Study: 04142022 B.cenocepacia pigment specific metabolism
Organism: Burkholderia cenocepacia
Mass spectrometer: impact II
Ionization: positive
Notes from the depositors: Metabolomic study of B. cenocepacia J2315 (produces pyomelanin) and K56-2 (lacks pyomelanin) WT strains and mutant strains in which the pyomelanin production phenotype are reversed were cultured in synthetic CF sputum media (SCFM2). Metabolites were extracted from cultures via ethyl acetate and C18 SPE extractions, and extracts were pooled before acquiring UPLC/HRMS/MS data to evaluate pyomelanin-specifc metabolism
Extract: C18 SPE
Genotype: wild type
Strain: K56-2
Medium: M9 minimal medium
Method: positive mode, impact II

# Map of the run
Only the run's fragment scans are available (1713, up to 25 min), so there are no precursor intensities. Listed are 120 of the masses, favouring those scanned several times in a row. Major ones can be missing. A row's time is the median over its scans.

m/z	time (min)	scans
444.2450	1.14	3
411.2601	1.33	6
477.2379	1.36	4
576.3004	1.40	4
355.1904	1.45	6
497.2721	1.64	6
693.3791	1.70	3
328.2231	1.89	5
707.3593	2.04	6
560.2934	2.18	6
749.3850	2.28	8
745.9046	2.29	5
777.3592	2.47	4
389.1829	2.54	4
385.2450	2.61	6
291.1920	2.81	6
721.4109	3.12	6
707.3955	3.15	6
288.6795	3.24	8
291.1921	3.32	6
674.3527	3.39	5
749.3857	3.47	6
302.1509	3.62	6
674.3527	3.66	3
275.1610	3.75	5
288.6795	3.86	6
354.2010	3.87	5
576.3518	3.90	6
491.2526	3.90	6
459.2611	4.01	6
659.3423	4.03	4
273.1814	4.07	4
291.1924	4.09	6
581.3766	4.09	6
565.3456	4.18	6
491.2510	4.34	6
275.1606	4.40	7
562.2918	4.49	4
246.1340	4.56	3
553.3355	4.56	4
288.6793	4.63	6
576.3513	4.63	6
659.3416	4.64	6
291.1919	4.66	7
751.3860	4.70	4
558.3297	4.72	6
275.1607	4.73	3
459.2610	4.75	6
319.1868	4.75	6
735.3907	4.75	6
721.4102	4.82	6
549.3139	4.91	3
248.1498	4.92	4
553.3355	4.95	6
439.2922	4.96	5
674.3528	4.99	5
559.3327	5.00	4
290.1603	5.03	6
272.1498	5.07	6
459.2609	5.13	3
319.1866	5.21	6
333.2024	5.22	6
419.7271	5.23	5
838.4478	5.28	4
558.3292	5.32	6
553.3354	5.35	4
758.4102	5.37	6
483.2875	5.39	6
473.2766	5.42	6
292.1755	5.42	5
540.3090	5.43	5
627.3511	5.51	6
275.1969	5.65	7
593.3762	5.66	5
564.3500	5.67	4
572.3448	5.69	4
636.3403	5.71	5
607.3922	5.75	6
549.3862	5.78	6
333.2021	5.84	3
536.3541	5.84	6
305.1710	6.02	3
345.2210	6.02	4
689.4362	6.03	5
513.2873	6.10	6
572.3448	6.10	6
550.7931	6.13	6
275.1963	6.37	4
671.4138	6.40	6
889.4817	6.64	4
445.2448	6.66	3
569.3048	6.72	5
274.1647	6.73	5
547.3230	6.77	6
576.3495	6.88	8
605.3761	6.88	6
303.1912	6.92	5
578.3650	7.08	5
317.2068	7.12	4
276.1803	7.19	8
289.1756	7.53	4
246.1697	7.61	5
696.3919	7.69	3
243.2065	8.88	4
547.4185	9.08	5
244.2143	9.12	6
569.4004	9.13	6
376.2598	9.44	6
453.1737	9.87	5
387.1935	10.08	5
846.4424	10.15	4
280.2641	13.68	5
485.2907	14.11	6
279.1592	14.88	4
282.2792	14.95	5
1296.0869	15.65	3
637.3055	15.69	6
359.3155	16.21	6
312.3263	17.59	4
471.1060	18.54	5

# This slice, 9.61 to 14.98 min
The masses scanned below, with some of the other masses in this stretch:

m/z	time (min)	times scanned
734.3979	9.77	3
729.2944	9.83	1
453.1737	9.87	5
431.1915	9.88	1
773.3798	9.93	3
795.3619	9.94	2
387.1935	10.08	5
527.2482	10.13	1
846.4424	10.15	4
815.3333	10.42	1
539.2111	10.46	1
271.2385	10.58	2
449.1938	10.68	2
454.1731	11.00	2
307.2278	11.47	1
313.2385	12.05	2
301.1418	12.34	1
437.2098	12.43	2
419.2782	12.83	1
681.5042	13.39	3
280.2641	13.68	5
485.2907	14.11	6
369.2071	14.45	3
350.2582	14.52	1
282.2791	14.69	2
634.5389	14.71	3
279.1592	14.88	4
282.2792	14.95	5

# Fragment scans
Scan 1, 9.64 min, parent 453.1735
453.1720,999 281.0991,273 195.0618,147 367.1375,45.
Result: Fragment formulas: 281.0991 C12H18NaO6+, 195.0618 C8H12NaO4+. [M+Na]+ of C20H30O10; best candidate, uncertain: CC1CC(=O)OC(C)CC(=O)OC(C)CC(=O)OC(C)CC(=O)OC(C)CC(=O)O1. Class: Carboxylic acids and derivatives.
Ranked candidates for C20H30O10 [M+Na]+: 51% CC1CC(=O)OC(C)CC(=O)OC(C)CC(=O)OC(C)CC(=O)OC(C)CC(=O)O1; 4% CCC1OC(=O)C(CC)OC(=O)C(CC)OC(=O)C(CC)OC(=O)C(CC)OC1=O; 45% other

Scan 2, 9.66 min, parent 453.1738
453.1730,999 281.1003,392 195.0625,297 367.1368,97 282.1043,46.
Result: [M+Na]+ of C20H30O10; best candidate, uncertain: CC1CC(=O)OC(C)CC(=O)OC(C)CC(=O)OC(C)CC(=O)OC(C)CC(=O)O1. Class: Carboxylic acids and derivatives.
Ranked candidates for C20H30O10 [M+Na]+: 51% CC1CC(=O)OC(C)CC(=O)OC(C)CC(=O)OC(C)CC(=O)OC(C)CC(=O)O1; 4% CCC1OC(=O)C(CC)OC(=O)C(CC)OC(=O)C(CC)OC(=O)C(CC)OC1=O; 45% other

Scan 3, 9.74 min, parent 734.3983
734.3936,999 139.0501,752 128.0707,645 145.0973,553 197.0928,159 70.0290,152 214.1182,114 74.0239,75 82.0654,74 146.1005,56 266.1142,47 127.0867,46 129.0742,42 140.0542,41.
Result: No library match. No confident formula. By mass alone: 82.0654 C5H8N+, 74.0239 C2H4NO2+, 70.0290 C3H4NO+.

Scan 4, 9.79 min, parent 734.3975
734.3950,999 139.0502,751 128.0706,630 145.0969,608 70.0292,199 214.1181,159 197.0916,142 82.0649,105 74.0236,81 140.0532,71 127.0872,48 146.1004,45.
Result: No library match. No confident formula. By mass alone: 145.0969 C6H13N2O2+, 82.0649 C5H8N+, 74.0236 C2H4NO2+, 70.0292 C3H4NO+.

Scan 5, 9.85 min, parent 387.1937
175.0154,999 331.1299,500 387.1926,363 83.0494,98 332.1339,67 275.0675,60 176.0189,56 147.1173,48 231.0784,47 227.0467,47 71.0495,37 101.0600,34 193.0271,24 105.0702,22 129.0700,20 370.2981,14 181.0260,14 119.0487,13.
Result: Peaks explained: 331.1299 C17H19N2O5+, 275.0675 C13H11N2O5+, 83.0494 C5H7O+. Best ion formula, uncertain: C21H27N2O5+.

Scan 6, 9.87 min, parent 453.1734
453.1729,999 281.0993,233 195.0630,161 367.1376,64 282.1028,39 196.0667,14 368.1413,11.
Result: Assigned product ions: 281.0993 C12H18NaO6+, 195.0630 C8H12NaO4+. [M+Na]+ of C20H30O10; best candidate, uncertain: CC1CC(=O)OC(C)CC(=O)OC(C)CC(=O)OC(C)CC(=O)OC(C)CC(=O)O1. Class: Carboxylic acids and derivatives.
Ranked candidates for C20H30O10 [M+Na]+: 51% CC1CC(=O)OC(C)CC(=O)OC(C)CC(=O)OC(C)CC(=O)OC(C)CC(=O)O1; 4% CCC1OC(=O)C(CC)OC(=O)C(CC)OC(=O)C(CC)OC(=O)C(CC)OC1=O; 45% other

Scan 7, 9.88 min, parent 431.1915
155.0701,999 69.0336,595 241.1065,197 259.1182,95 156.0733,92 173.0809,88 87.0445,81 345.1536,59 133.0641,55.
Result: This mass peaks at the same time as that of scan 1, and the two masses fit one molecule, C20H30O10, as [M+Na]+ there and [M+H]+ here. [M+H]+ of C20H30O10; best candidate, uncertain: CC1CC(=O)OC(C)CC(=O)OC(C)CC(=O)OC(C)CC(=O)OC(C)CC(=O)O1. Class: Carboxylic acids and derivatives.
Ranked candidates for C20H30O10 [M+H]+: 56% CC1CC(=O)OC(C)CC(=O)OC(C)CC(=O)OC(C)CC(=O)OC(C)CC(=O)O1; 44% other

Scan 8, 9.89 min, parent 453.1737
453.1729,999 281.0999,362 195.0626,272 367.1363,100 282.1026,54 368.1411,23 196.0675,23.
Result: Assigned product ions: 281.0999 C12H18NaO6+, 195.0626 C8H12NaO4+. [M+Na]+ of C20H30O10; best candidate, uncertain: CC1CC(=O)OC(C)CC(=O)OC(C)CC(=O)OC(C)CC(=O)OC(C)CC(=O)O1. Class: Carboxylic acids and derivatives.
Ranked candidates for C20H30O10 [M+Na]+: 51% CC1CC(=O)OC(C)CC(=O)OC(C)CC(=O)OC(C)CC(=O)OC(C)CC(=O)O1; 4% CCC1OC(=O)C(CC)OC(=O)C(CC)OC(=O)C(CC)OC(=O)C(CC)OC1=O; 45% other

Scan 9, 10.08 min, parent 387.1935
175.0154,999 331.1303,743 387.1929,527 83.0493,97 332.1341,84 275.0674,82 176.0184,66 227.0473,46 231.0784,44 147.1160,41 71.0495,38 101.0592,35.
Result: Assigned ions: 331.1303 C17H19N2O5+, 275.0674 C13H11N2O5+, 231.0784 C12H11N2O3+, 227.0473 C12H7N2O3+, 147.1160 C11H15+, 83.0493 C5H7O+. Best ion formula, uncertain: C21H27N2O5+.

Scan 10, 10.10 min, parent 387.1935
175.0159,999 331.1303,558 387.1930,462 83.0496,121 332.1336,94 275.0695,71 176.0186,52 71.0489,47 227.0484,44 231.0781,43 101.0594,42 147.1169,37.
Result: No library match. Candidate ion formulas, none certain: C19H32O6P+, score 0.50; C24H28NaO3+, score 0.12. The first would be C19H31O6P as [M+H]+. Losses from the precursor: C4H8 to 331.1303.

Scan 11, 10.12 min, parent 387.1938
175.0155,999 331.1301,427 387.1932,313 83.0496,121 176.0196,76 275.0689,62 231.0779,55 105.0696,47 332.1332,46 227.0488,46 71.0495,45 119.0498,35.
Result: Best ion formula, uncertain: C21H27N2O5+.

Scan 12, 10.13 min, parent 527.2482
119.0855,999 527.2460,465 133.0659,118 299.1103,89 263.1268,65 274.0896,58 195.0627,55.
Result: Likely formula C24H40O11 ([M+Na]+, ion C24H40NaO11+). A better scan would help confirm this.

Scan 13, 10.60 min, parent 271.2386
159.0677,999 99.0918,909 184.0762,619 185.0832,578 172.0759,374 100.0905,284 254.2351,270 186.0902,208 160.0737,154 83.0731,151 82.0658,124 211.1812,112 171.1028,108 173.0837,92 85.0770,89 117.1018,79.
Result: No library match. No confident formula. By mass alone: 117.1018 C5H13N2O+, 99.0918 C5H11N2+, 85.0770 C4H9N2+, 82.0658 C5H8N+.

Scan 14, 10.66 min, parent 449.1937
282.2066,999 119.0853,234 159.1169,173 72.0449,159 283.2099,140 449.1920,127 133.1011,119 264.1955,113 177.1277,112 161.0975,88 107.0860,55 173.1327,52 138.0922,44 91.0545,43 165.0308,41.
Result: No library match. Candidate ion formulas, none certain: C22H29N2O8+, score 0.19. By mass alone: 159.1169 C12H15+, 133.1011 C10H13+, 119.0853 C9H11+, 107.0860 C8H11+, 72.0449 C3H6NO+.

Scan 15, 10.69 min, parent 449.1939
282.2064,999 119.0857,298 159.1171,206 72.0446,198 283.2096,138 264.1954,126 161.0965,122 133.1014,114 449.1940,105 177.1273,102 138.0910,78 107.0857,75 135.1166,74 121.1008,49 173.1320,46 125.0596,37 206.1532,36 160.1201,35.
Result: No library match. No confident formula. By mass alone: 159.1171 C12H15+, 133.1014 C10H13+, 119.0857 C9H11+, 107.0857 C8H11+, 72.0446 C3H6NO+.

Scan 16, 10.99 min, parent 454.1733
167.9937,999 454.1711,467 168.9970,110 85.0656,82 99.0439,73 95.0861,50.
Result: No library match. Candidate ion formulas, none certain: C21H28NO10+, score 0.27. By mass alone: 85.0656 C5H9O+.

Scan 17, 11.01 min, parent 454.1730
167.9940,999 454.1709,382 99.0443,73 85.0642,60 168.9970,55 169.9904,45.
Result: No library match. Candidate ion formulas, none certain: C22H32NO5S2+, score 0.12.

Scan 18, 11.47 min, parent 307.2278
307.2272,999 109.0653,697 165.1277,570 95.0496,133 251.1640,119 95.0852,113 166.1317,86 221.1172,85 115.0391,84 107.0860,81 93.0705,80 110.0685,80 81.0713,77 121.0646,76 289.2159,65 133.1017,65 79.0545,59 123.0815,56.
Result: Ion formula C19H31O3+; adduct and structure open.

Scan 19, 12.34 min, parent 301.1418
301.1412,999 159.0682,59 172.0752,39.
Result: Best ion formula, uncertain: C16H22NaO4+. Another ion of the same compound would help confirm this.

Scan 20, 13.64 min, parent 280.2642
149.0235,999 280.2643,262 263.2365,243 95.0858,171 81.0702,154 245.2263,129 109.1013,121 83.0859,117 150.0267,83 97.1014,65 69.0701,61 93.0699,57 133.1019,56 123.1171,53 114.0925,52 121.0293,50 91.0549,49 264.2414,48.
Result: Fragment formulas: 263.2365 C18H31O+, 245.2263 C18H29+, 109.1013 C8H13+, 95.0858 C7H11+, 83.0859 C6H11+, 81.0702 C6H9+. Ion formula C18H34NO+; adduct and structure open.

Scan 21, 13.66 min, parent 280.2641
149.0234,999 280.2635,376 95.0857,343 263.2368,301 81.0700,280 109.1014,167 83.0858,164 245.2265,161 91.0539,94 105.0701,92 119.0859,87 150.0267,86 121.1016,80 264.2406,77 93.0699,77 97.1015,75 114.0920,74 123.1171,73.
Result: Ion formula C18H34NO+; adduct and structure open.

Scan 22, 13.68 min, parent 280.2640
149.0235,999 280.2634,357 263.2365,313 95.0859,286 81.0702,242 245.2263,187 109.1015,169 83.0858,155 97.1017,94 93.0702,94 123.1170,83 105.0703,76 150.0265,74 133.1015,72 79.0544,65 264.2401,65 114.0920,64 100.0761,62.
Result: Fragment formulas: 263.2365 C18H31O+, 95.0859 C7H11+. Ion formula C18H34NO+; adduct and structure open.

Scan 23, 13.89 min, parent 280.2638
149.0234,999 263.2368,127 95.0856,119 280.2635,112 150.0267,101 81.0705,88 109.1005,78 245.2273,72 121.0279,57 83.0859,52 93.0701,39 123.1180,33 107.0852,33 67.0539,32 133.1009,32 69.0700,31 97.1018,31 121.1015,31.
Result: Best ion formula, uncertain: C18H34NO+. Some main peaks are unassigned, so the spectrum may be mixed.

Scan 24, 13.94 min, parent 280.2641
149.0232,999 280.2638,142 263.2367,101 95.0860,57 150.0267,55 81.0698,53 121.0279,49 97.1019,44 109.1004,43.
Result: Best ion formula, uncertain: C18H34NO+. Some main peaks are unassigned, so the spectrum may be mixed.

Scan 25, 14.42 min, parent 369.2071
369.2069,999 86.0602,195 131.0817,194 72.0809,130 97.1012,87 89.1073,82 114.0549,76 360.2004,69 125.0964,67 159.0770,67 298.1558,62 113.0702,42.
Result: Best ion formula, uncertain: C18H34NaO4S+. Another ion of the same compound would help confirm this.

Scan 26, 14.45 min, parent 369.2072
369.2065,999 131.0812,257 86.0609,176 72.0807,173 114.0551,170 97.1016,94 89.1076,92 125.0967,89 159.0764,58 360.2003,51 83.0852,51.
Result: Best ion formula, uncertain: C18H34NaO4S+. Another ion of the same compound would help confirm this.

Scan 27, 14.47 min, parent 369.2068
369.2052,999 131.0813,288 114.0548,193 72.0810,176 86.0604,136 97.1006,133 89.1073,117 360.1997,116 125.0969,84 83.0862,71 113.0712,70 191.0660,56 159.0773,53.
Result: Best ion formula, uncertain: C18H34NaO4S+. Another ion of the same compound would help confirm this.

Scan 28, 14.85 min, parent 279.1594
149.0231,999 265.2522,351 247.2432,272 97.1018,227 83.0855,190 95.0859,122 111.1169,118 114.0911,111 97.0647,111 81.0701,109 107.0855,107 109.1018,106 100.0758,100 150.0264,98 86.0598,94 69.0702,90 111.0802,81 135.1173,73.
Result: Likely formula C16H22O4 ([M+H]+, ion C16H23O4+). Class: Benzene and substituted derivatives.

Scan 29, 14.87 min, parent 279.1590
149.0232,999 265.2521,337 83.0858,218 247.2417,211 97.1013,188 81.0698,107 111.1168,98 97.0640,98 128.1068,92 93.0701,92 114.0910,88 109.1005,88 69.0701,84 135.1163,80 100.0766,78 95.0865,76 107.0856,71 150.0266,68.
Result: Likely formula C16H22O4 ([M+H]+, ion C16H23O4+). Class: Benzene and substituted derivatives.

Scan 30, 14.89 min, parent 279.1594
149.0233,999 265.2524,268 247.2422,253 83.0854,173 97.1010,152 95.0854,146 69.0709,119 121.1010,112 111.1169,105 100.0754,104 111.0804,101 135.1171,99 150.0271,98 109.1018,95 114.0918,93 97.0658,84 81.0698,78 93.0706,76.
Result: Fragment formulas: 149.0233 C8H5O3+, 121.1010 C9H13+, 97.1010 C7H13+, 95.0854 C7H11+, 83.0854 C6H11+, 69.0709 C5H9+. Likely formula C16H22O4 ([M+H]+, ion C16H23O4+). Class: Benzene and substituted derivatives.

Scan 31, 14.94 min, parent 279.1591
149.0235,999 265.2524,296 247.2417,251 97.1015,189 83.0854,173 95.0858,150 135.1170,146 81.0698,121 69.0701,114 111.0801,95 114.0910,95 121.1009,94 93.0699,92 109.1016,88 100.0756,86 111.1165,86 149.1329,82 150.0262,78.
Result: Likely formula C16H22O4 ([M+H]+, ion C16H23O4+). Class: Benzene and substituted derivatives.

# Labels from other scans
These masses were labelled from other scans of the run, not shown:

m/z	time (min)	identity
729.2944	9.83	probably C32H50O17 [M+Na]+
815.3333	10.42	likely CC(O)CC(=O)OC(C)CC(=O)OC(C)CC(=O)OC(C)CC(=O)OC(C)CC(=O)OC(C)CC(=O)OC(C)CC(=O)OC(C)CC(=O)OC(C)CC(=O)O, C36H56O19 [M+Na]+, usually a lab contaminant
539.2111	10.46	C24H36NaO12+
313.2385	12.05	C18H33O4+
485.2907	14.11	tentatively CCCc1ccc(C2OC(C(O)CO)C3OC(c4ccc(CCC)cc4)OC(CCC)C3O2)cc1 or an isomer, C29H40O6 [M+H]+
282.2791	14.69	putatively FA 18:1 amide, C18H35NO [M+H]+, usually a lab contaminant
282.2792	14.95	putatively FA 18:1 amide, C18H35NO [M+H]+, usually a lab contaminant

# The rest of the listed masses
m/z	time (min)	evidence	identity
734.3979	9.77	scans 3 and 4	unknown
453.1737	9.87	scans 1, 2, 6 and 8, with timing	probably [M+Na]+ of the molecule that gives 431.1915 (C20H30O10), usually a lab contaminant
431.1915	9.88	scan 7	tentatively CC1CC(=O)OC(C)CC(=O)OC(C)CC(=O)OC(C)CC(=O)OC(C)CC(=O)O1, C20H30O10 [M+H]+, usually a lab contaminant
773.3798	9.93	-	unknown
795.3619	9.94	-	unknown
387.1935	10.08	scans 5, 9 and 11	tentatively C21H27N2O5+
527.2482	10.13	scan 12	probably C24H40O11 [M+Na]+
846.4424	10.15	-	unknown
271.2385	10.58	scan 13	unknown
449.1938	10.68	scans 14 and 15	unknown
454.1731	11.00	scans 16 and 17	unknown
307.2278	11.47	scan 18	C19H31O3+
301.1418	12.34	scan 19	tentatively C16H22NaO4+
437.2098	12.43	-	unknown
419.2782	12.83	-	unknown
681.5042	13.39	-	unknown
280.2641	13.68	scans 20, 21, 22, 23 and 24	probably C18H34NO+
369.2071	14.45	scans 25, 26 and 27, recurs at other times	tentatively C18H34NaO4S+ (perhaps background, or a peak's tail)
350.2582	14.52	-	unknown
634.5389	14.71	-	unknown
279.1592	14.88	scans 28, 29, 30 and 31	probably C16H22O4 [M+H]+

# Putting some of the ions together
- At 9.88 min, 2 masses probably come from one molecule, tentatively CC1CC(=O)OC(C)CC(=O)OC(C)CC(=O)OC(C)CC(=O)OC(C)CC(=O)O1 (C20H30O10), usually a lab contaminant: 431.1915 [M+H]+ and 453.1737 [M+Na]+.